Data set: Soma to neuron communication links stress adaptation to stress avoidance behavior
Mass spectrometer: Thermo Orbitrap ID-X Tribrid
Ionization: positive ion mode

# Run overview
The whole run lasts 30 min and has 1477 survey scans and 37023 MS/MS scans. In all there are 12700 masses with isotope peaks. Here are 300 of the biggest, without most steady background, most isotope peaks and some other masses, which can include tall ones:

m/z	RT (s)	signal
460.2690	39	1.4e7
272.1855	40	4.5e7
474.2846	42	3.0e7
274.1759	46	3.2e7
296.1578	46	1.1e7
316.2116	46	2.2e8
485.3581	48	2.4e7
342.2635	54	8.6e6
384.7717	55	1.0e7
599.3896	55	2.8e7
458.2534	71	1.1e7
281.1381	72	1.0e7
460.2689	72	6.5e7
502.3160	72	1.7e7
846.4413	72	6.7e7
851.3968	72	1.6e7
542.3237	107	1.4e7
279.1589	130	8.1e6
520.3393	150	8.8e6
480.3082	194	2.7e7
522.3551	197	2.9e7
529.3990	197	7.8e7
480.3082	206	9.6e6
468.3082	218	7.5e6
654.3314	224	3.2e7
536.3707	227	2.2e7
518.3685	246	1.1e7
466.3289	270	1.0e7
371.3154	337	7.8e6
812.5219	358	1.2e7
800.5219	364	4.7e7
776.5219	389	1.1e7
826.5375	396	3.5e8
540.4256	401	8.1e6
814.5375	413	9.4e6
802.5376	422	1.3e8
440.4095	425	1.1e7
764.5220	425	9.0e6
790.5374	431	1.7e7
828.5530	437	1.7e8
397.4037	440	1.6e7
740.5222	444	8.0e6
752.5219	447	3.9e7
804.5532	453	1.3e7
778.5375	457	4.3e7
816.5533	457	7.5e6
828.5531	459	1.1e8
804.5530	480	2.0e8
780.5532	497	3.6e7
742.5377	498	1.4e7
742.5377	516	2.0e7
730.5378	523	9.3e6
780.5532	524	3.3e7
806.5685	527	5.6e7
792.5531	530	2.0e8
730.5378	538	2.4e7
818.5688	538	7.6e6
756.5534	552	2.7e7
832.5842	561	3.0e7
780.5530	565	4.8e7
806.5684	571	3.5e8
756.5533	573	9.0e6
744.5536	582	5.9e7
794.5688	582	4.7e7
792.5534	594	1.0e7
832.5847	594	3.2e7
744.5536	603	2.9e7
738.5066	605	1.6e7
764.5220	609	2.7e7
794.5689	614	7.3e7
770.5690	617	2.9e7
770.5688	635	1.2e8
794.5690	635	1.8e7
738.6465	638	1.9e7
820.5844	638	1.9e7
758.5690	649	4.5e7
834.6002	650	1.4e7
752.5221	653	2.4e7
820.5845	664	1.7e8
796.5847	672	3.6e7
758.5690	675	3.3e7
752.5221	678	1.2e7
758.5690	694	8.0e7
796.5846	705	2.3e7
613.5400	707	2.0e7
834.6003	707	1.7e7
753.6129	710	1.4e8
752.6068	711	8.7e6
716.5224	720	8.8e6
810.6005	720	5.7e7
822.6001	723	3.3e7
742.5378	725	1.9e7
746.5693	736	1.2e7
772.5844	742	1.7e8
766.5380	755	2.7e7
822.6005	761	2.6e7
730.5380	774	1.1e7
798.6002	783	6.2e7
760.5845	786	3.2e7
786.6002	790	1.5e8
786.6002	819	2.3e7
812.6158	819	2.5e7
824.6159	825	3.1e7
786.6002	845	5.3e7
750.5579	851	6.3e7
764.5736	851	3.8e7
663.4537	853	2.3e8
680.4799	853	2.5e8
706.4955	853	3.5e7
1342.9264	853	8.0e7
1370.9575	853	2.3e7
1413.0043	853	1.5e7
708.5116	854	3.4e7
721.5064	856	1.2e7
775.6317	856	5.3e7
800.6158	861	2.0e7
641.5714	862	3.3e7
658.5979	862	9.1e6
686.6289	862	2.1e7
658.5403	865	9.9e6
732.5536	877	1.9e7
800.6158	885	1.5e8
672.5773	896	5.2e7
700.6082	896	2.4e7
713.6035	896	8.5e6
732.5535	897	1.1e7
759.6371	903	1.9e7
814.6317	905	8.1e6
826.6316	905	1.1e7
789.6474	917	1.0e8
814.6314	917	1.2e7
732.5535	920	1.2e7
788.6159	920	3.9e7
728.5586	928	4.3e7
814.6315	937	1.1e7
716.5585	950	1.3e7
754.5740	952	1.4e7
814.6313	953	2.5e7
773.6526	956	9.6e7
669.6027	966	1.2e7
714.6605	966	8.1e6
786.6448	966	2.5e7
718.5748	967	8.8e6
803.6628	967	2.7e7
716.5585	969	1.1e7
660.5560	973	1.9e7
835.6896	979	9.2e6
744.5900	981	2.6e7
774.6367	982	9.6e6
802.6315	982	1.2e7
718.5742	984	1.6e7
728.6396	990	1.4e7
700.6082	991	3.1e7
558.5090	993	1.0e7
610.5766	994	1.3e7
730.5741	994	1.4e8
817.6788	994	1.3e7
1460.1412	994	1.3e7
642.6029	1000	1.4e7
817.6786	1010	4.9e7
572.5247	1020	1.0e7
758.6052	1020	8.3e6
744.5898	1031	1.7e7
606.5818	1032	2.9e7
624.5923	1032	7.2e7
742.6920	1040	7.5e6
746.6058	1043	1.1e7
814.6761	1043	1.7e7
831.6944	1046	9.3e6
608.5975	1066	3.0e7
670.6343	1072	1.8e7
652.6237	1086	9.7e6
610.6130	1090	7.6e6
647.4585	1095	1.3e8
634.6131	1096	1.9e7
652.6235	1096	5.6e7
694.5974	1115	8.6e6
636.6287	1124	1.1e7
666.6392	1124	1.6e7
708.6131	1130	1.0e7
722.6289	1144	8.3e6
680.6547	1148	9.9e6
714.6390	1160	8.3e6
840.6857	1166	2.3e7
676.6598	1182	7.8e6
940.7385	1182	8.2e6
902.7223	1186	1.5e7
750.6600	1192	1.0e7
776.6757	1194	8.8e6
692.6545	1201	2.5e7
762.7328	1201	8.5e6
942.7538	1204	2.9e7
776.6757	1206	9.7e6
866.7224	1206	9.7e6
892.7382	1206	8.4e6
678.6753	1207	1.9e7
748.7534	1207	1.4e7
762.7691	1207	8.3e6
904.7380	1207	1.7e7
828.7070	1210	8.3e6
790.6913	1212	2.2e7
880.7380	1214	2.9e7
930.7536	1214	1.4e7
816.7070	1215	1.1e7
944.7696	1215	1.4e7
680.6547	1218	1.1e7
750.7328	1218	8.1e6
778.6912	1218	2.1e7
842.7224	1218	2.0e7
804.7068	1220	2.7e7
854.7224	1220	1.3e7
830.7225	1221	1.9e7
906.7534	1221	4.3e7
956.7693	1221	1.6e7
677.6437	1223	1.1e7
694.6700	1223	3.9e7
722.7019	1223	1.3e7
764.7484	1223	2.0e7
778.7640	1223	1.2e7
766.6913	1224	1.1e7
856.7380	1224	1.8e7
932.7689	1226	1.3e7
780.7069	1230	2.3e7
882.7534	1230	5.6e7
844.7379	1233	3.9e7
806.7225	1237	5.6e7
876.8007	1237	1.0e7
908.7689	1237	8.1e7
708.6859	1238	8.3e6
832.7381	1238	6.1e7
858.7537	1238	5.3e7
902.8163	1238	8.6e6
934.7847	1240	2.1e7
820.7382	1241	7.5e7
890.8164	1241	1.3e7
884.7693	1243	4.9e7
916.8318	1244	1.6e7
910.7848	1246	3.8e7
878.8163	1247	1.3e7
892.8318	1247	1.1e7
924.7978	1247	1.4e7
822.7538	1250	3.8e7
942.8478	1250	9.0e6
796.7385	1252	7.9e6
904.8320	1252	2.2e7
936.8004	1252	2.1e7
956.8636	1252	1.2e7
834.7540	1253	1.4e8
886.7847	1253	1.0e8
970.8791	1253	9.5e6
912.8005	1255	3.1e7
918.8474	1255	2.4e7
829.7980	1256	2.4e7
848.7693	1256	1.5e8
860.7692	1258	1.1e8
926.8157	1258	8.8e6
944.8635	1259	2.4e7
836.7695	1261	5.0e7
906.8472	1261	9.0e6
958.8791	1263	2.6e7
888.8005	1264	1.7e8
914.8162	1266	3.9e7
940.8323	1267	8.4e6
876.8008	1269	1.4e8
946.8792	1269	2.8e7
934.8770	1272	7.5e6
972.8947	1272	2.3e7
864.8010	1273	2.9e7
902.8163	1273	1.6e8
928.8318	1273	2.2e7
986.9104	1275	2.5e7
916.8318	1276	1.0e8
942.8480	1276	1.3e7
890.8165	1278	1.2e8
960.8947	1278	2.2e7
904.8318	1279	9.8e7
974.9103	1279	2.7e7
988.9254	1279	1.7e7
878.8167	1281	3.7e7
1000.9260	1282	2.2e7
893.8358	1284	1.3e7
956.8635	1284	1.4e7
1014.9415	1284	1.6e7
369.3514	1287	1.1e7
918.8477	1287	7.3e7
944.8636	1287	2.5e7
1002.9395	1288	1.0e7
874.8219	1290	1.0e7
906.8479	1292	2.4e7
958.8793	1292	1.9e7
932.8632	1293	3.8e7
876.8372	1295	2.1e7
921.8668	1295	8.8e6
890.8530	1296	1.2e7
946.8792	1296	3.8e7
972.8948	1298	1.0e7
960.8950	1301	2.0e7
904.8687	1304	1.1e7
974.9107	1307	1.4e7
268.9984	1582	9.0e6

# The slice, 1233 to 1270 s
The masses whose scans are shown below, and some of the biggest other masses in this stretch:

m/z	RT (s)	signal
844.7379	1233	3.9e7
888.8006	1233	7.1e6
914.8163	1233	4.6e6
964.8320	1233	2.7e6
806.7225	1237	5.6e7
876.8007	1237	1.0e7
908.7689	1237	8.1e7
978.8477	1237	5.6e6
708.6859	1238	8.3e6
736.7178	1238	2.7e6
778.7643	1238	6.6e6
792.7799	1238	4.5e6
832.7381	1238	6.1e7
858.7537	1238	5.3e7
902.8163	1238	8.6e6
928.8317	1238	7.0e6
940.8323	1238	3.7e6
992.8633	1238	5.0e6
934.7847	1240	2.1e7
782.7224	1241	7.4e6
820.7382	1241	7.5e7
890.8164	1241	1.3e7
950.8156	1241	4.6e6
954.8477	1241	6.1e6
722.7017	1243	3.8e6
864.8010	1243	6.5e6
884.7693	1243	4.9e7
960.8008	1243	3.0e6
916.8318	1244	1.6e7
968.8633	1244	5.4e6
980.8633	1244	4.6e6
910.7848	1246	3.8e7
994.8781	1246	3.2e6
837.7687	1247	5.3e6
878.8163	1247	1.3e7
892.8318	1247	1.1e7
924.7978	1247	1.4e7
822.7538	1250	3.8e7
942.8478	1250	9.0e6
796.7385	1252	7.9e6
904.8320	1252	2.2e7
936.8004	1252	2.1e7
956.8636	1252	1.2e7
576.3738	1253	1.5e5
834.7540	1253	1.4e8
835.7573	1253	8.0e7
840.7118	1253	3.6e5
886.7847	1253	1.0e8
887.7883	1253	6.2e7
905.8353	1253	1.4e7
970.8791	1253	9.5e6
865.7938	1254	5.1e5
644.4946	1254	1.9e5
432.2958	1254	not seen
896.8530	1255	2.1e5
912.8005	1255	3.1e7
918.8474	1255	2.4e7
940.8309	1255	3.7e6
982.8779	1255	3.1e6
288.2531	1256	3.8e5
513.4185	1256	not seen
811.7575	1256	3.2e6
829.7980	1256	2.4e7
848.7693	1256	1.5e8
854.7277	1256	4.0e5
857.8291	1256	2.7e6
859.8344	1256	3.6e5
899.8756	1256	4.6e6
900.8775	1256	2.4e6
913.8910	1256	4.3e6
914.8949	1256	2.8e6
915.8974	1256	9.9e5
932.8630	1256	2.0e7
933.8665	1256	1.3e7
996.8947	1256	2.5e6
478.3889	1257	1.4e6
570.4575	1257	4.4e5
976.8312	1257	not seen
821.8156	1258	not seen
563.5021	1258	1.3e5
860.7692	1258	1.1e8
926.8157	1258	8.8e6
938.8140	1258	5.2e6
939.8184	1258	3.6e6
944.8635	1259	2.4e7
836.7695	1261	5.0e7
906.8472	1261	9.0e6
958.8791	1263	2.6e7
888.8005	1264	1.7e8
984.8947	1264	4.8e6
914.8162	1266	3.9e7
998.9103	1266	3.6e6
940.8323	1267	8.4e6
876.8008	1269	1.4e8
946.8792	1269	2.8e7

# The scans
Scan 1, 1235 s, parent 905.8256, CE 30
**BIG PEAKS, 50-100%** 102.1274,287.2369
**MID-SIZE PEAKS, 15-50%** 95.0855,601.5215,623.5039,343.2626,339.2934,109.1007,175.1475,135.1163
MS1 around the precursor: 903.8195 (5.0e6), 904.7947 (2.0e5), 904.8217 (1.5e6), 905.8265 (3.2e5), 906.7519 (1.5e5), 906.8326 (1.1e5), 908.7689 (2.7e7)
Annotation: Ion formula C56H109N2O6+; adduct and structure open. This ion alone may not settle the call.
Peak assignments:
  95.0855 C7H11+
  102.1274 C6H16N+
  109.1007 C8H13+
  135.1163 C10H15+
  175.1475 C13H19+
  287.2369 C20H31O+
  343.2626 C23H35O2+

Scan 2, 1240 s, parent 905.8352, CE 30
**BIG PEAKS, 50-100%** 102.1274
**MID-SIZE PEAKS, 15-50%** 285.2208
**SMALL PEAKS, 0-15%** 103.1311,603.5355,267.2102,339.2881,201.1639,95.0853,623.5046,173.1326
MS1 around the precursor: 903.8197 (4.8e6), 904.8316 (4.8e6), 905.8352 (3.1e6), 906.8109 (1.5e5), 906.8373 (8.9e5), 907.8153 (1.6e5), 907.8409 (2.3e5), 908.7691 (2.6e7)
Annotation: Best ion formula, uncertain: C57H110NO6+. The selected precursor is its M+1 isotope peak.

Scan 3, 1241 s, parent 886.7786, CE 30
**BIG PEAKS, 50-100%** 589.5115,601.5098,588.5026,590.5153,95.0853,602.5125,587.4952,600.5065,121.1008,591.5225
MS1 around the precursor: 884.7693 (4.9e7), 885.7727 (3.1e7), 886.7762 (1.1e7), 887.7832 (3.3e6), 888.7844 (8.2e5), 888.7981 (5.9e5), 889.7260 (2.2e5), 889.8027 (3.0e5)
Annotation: Best ion formula, uncertain: C56H102NO6+. The selected precursor is its M+2 isotope peak.

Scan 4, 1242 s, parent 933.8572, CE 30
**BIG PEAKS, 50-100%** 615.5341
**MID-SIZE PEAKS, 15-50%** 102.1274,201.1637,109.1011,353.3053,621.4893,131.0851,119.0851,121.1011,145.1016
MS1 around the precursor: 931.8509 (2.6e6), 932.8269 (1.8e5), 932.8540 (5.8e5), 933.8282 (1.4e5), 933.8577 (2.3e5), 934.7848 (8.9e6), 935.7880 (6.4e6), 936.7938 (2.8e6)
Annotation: Best ion formula, uncertain: C58H113N2O6+. This ion alone may not settle the call.
Peak assignments:
  102.1274 C6H16N+
  109.1011 C8H13+
  119.0851 C9H11+
  121.1011 C9H13+
  131.0851 C10H11+
  145.1016 C11H13+
  201.1637 C15H21+
  353.3053 C22H41O3+

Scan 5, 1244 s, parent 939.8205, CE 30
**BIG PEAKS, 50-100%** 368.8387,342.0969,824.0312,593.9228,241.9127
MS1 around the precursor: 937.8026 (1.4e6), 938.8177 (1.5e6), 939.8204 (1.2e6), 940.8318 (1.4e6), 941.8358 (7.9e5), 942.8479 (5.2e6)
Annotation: Best ion formula, uncertain: C60H108NO6+. The selected precursor is its M+1 isotope peak.

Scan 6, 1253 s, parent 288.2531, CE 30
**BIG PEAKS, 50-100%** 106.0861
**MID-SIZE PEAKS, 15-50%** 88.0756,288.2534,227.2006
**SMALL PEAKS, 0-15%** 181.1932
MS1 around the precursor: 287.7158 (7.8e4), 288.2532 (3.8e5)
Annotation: [M+H]+ of C16H33NO3: Lauryl diethanolamide, CCCCCCCCCCCC(=O)N(CCO)CCO, or an isomer much like it. Likely class: Fatty Acyls.
Peak assignments:
  88.0756 C4H10NO+
  106.0861 C4H12NO2+
  227.2006 C14H27O2+ (loss of C2H7NO)
  288.2534 C16H34NO3+ (precursor)
Possible structures for C16H33NO3 [M+H]+ (probability):
  16% Lauryl diethanolamide, CCCCCCCCCCCC(=O)N(CCO)CCO
  84% not listed

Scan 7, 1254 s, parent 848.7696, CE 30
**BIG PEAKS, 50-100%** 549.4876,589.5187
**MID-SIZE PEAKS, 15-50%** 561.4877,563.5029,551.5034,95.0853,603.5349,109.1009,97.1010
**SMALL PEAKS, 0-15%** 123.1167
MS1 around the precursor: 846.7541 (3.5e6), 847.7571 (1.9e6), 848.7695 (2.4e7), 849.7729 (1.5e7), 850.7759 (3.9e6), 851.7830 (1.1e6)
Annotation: triacylglycerol; TG 50:2; C53H98O6; [M+NH4]+.
Peak assignments:
  95.0853 C7H11+
  97.1010 C7H13+
  109.1009 C8H13+
  123.1167 C9H15+
  549.4876 C35H65O4+
  551.5034 C35H67O4+
  561.4877 C36H65O4+
  563.5029 C36H67O4+
  589.5187 C38H69O4+
  603.5349 C39H71O4+

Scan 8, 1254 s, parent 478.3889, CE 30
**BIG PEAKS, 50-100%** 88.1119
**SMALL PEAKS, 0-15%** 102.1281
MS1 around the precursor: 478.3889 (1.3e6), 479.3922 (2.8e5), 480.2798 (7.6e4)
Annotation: Ion formula C29H52NO4+; adduct and structure open.
Peak assignments:
  88.1119 C5H14N+

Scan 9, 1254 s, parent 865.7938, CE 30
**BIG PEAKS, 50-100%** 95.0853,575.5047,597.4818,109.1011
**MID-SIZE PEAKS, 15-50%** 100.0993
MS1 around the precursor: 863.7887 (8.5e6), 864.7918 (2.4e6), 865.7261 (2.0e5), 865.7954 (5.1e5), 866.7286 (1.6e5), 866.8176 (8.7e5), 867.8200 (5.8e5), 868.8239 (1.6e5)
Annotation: Ion formula C53H105N2O6+; adduct and structure open. This ion alone may not settle the call.
Peak assignments:
  95.0853 C7H11+
  109.1011 C8H13+
  597.4818 C34H65N2O6+

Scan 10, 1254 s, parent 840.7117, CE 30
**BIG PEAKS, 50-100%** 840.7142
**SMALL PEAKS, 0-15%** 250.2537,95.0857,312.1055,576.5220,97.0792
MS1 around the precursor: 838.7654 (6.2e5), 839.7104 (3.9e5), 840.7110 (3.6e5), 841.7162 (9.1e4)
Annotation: Ion formula C52H96NaO6+; adduct and structure open. The selected precursor is its M+1 isotope peak.

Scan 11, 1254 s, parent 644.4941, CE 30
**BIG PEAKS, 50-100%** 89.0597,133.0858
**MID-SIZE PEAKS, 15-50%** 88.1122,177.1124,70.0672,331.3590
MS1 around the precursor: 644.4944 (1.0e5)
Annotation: Ion formula C32H70NO11+; adduct and structure open.
Peak assignments:
  89.0597 C4H9O2+
  133.0858 C6H13O3+
  177.1124 C8H17O4+

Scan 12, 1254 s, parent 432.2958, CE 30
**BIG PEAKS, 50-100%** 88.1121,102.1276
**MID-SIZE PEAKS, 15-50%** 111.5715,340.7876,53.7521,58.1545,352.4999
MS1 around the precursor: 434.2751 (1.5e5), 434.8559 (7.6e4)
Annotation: Best ion formula, uncertain: C22H42NO7+. This scan alone may not settle the call.
Peak assignments:
  88.1121 C5H14N+
  102.1276 C6H16N+

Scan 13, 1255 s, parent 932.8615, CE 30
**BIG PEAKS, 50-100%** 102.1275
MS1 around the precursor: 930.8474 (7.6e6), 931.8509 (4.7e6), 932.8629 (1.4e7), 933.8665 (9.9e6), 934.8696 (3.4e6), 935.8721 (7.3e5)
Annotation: Best ion formula, uncertain: C59H114NO6+. This scan alone may not settle the call.

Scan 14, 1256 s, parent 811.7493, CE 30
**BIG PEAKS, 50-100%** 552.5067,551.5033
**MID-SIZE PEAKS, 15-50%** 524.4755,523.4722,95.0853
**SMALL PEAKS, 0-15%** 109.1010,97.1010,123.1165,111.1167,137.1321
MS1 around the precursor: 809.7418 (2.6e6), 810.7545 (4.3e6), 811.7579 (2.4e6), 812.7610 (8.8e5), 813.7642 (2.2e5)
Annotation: Best ion formula, uncertain: C49H99N2O6+. This ion alone may not settle the call.
Peak assignments:
  95.0853 C7H11+
  97.1010 C7H13+
  109.1010 C8H13+
  111.1167 C8H15+
  123.1165 C9H15+
  137.1321 C10H17+
  523.4722 C33H63O4+
  551.5033 C35H67O4+

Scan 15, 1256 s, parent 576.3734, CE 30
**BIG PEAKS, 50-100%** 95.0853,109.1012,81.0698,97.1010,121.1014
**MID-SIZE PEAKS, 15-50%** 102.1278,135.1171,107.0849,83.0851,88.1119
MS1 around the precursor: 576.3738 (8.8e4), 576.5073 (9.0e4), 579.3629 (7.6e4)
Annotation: Best ion formula, uncertain: C29H54NO10+. The call may need more than this one scan. The spectrum may be mixed.
Peak assignments:
  81.0698 C6H9+
  83.0851 C6H11+
  95.0853 C7H11+
  97.1010 C7H13+
  107.0849 C8H11+
  109.1012 C8H13+
  121.1014 C9H13+
  135.1171 C10H15+

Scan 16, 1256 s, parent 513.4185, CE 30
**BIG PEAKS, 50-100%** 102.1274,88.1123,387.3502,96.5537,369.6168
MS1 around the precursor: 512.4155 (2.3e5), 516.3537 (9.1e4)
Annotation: Best ion formula, uncertain: C26H58NO8+. The selected precursor is its M+1 isotope peak.

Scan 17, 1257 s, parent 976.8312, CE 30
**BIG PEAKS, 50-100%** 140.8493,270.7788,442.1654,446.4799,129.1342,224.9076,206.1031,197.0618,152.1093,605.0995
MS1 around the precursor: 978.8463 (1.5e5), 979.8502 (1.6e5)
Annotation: Best ion formula, uncertain: C63H110NO6+. Much of the strong signal is not assigned to this ion.

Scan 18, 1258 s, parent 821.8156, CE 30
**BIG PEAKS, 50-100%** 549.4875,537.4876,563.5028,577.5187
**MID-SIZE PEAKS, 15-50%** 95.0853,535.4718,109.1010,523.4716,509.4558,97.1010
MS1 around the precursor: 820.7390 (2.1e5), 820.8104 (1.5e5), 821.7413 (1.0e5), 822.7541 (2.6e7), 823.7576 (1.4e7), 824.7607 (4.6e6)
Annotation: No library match. No formula scored well. Low-mass fragments fit 109.1010 C8H13+, 97.1010 C7H13+, 95.0853 C7H11+.

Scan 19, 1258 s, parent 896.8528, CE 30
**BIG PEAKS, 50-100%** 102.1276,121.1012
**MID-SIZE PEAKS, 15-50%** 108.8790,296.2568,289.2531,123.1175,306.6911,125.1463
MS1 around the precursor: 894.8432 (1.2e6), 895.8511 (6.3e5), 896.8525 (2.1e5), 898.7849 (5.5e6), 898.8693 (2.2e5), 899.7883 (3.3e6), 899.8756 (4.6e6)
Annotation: Best ion formula, uncertain: C56H112NO6+. The selected precursor is its M+2 isotope peak.

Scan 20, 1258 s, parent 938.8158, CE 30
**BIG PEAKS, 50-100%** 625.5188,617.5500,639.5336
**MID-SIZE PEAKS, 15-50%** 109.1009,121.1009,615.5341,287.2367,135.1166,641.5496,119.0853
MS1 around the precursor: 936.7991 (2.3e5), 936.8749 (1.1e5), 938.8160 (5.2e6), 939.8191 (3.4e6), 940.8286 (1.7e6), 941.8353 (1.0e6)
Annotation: Lipid: TG 57:6 (C60H104O6, [M+NH4]+). Sum composition; the individual chains are not resolved.
Peak assignments:
  109.1009 C8H13+
  119.0853 C9H11+
  121.1009 C9H13+
  135.1166 C10H15+
  287.2367 C20H31O+
  615.5341 C40H71O4+
  617.5500 C40H73O4+
  625.5188 C41H69O4+
  639.5336 C42H71O4+
  641.5496 C42H73O4+

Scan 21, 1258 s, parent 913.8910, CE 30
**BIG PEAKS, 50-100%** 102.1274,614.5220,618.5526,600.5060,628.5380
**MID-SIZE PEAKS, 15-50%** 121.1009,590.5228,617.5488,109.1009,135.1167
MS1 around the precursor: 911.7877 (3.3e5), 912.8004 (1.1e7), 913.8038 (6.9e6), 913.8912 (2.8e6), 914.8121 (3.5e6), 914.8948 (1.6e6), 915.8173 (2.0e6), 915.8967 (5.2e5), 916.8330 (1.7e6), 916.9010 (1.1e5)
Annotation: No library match. No formula scored well. Low-mass fragments fit 135.1167 C10H15+, 121.1009 C9H13+, 109.1009 C8H13+, 102.1274 C6H16N+. The spectrum may be mixed.

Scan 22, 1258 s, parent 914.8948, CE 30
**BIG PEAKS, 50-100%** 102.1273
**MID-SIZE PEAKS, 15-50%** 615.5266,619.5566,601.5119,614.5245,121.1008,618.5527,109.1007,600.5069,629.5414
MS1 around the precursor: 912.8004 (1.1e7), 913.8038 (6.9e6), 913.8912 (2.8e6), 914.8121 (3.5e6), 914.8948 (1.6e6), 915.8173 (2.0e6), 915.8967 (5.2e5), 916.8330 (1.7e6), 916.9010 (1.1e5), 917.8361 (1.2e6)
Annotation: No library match. No formula scored well. Low-mass fragments fit 121.1008 C9H13+, 109.1007 C8H13+, 102.1273 C6H16N+. The spectrum may be mixed.

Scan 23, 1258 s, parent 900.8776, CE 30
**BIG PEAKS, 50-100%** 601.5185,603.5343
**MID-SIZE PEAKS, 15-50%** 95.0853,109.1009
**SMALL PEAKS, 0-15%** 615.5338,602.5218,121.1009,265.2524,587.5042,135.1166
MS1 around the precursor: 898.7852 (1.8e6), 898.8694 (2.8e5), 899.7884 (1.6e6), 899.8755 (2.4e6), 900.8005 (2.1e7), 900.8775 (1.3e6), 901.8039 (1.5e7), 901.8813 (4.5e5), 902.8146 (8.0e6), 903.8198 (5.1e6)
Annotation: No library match. No formula scored well. Low-mass fragments fit 135.1166 C10H15+, 121.1009 C9H13+, 109.1009 C8H13+, 95.0853 C7H11+. The spectrum may be mixed.

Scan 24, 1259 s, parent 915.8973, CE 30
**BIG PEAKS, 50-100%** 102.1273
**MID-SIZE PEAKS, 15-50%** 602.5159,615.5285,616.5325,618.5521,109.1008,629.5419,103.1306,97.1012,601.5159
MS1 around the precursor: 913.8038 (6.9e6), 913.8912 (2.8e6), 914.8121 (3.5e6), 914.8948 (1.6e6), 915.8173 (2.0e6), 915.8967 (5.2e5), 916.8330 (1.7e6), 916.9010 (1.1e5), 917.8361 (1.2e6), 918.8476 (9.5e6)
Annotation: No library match. No formula scored well. Low-mass fragments fit 109.1008 C8H13+, 102.1273 C6H16N+, 97.1012 C7H13+. The spectrum may be mixed.

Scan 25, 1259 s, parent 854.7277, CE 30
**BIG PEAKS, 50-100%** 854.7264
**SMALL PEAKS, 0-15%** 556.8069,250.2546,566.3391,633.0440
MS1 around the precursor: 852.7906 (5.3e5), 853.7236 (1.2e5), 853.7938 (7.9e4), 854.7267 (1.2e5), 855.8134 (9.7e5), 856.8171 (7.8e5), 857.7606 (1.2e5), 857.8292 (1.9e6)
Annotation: Best ion formula, uncertain: C53H98NaO6+. The selected precursor is its M+1 isotope peak.

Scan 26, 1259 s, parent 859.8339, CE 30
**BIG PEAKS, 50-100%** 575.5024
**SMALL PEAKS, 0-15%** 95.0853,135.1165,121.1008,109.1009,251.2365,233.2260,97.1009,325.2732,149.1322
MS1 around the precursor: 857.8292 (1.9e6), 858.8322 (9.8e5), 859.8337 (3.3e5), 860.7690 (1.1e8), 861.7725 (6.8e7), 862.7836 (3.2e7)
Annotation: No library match. No formula scored well. Low-mass fragments fit 135.1165 C10H15+, 121.1008 C9H13+, 109.1009 C8H13+, 95.0853 C7H11+.

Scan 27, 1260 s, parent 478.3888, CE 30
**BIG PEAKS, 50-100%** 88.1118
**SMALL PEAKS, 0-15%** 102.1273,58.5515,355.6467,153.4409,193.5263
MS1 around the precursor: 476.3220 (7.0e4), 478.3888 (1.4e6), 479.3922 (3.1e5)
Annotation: Ion formula C29H52NO4+; adduct and structure open.
Peak assignments:
  88.1118 C5H14N+
  102.1273 C6H16N+

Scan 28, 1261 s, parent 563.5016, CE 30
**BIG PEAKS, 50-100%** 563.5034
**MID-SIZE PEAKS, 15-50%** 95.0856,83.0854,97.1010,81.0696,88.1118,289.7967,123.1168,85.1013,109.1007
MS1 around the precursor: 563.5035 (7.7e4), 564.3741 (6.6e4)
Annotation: Elutes with scan 7, whose fragments include this mass, so it may be a piece broken off in the ion source. Without that clue: Likely formula C36H68O5 ([M+H-H2O]+, ion C36H67O4+).
Peak assignments:
  81.0696 C6H9+
  83.0854 C6H11+
  85.1013 C6H13+
  95.0856 C7H11+
  97.1010 C7H13+
  109.1007 C8H13+
  123.1168 C9H15+
  563.5034 C36H67O4+ (precursor)

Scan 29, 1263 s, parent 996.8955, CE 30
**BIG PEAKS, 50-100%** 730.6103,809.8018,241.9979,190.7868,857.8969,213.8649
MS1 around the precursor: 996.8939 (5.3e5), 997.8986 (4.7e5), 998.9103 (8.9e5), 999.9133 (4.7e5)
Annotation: Best ion formula, uncertain: C64H118NO6+.

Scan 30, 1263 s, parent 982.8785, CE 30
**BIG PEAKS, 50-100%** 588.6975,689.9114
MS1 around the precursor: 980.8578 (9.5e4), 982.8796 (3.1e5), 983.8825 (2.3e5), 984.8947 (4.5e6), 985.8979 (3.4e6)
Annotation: Best ion formula, uncertain: C63H116NO6+. This scan alone may not settle the call.

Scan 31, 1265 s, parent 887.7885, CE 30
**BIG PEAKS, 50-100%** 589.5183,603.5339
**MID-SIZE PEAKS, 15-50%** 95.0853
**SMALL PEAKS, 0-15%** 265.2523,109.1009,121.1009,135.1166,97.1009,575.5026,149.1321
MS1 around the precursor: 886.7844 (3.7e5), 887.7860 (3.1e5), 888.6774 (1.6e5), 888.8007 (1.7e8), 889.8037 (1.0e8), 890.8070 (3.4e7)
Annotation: Best ion formula, uncertain: C56H104NO6+.

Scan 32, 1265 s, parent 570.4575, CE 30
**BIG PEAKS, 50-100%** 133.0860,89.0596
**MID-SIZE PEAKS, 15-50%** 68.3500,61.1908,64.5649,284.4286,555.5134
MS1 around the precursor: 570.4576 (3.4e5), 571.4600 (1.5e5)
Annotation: Likely formula C29H60O9 ([M+NH4]+, ion C29H64NO9+). This scan alone may not settle the call.
Peak assignments:
  89.0596 C4H9O2+
  133.0860 C6H13O3+
Possible structures for C29H60O9 [M+NH4]+ (probability):
  29% CCCCCCCCCCCCCOCCOCCOCCOCCOCCOCCOCCOCCO
  4% CC(C)CCCCCCCCCCOCCOCCOCCOCCOCCOCCOCCOCCO
  3% CCCCCCCCCCCCOCC(C)OCCOCCOCCOCCOCCOCCOCCO
  64% not listed

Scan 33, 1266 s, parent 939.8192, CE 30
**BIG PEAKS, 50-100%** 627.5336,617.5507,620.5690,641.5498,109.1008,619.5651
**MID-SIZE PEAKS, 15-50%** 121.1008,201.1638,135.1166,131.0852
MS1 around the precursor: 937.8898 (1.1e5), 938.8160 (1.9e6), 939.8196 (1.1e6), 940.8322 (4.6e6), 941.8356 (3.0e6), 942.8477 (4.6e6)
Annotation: Best ion formula, uncertain: C60H108NO6+.

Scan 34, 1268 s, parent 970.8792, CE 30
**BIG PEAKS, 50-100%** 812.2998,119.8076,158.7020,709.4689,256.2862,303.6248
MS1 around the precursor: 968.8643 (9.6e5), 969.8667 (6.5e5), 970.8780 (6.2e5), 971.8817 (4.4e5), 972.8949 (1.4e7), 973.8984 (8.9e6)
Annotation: Best ion formula, uncertain: C62H116NO6+. Much of the strong signal is not assigned to this ion.

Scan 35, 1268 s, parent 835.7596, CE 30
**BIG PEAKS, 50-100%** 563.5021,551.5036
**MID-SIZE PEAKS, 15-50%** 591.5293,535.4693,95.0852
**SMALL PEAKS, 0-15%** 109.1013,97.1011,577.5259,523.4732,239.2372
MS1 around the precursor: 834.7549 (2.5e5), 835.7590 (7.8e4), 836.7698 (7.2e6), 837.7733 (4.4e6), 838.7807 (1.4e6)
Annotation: Best ion formula, uncertain: C52H100NO6+.

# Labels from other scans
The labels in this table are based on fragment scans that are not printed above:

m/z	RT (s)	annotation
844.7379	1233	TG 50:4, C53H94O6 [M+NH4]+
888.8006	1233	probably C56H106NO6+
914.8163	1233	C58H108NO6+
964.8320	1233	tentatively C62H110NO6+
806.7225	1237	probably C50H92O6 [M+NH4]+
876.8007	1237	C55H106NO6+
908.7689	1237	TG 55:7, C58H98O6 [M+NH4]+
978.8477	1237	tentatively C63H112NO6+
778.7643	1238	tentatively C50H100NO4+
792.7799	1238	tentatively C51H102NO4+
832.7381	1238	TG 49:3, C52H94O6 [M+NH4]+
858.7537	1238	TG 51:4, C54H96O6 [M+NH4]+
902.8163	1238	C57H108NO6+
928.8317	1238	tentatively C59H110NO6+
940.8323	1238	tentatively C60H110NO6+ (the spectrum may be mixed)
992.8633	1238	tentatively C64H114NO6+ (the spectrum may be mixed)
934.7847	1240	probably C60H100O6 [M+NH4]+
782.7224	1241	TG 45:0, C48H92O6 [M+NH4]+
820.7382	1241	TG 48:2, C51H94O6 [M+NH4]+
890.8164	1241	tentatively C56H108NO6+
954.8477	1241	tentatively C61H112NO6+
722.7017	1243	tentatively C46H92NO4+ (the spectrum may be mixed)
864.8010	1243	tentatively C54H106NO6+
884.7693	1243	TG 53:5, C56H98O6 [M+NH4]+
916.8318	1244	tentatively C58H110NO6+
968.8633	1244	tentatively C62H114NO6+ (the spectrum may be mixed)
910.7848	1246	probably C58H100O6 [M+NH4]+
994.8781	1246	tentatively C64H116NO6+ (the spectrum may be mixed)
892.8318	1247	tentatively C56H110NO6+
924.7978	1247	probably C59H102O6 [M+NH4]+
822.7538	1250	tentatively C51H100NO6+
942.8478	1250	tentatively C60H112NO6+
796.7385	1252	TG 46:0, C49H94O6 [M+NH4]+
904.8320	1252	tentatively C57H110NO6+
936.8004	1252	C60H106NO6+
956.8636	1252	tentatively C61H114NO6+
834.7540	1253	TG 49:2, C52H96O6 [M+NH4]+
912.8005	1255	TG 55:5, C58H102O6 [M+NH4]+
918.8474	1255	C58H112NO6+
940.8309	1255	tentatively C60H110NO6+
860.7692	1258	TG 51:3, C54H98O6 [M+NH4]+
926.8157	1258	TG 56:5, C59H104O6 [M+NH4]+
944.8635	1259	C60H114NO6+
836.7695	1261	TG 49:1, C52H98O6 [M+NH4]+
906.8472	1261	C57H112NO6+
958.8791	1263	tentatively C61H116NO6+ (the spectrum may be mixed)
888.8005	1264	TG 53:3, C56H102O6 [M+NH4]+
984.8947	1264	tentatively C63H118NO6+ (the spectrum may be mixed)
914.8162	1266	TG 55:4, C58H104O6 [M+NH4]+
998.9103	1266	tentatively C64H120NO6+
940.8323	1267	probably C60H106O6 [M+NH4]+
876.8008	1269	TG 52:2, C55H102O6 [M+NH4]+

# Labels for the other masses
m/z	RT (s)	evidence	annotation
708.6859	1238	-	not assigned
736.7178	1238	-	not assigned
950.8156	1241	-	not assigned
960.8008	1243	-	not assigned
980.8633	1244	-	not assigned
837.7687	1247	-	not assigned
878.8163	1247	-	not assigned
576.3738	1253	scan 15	tentatively C29H54NO10+ (the spectrum may be mixed)
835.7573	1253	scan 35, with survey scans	probably an isotope peak of 834.7540
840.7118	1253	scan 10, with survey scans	probably an isotope peak of 839.7087
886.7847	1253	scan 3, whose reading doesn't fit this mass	not assigned
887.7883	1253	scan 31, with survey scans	probably an isotope peak of 886.7847
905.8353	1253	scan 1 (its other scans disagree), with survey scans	probably an isotope peak of 904.8320, and not the ion that its scan alone suggests
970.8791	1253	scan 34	tentatively C62H116NO6+ (the spectrum may be mixed)
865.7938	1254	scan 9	probably C53H105N2O6+
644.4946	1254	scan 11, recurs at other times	C32H70NO11+ (perhaps background, or a peak's tail)
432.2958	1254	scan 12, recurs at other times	tentatively C22H42NO7+ (not in the survey scan, so doubtful) (perhaps background, or a peak's tail)
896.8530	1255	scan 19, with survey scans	probably an isotope peak of 895.8493
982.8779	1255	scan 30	tentatively C63H116NO6+
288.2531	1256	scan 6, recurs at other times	Lauryl diethanolamide or an isomer, C16H33NO3 [M+H]+, usually a lab contaminant (perhaps background, or a peak's tail)
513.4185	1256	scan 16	perhaps an isotope peak of C26H58NO8+ (not in the survey scan, so doubtful)
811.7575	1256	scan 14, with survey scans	probably an isotope peak of 810.7534, and not the ion that its scan alone suggests
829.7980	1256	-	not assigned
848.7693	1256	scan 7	TG 50:2, C53H98O6 [M+NH4]+
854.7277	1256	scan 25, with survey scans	probably an isotope peak of 853.7231
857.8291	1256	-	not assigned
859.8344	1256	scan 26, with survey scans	probably an isotope peak of 857.8291
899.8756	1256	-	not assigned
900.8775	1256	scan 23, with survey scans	probably an isotope peak of 899.8756
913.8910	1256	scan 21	not assigned
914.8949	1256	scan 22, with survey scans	probably an isotope peak of 913.8910
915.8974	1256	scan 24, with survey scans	probably an isotope peak of 913.8910
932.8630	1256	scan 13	tentatively C59H114NO6+
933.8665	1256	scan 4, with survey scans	probably an isotope peak of 932.8630, and not the ion that its scan alone suggests
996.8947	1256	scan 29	tentatively C64H118NO6+
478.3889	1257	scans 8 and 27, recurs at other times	C29H52NO4+ (perhaps background, or a peak's tail)
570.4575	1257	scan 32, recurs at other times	probably C29H60O9 [M+NH4]+ (perhaps background, or a peak's tail)
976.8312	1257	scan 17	tentatively C63H110NO6+ (the spectrum may be mixed) (not in the survey scan, so doubtful)
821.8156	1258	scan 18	not assigned
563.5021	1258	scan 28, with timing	C36H67O4+, probably an in-source fragment of the molecule that gives 848.7693 (TG 50:2)
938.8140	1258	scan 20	TG 57:6, C60H104O6 [M+NH4]+
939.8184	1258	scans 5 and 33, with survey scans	probably an isotope peak of 938.8140
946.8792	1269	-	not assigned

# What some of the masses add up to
- At 1256 s, 2 masses probably come from one molecule, TG 50:2 (C53H98O6): 848.7693 [M+NH4]+ and 563.5021 fragment.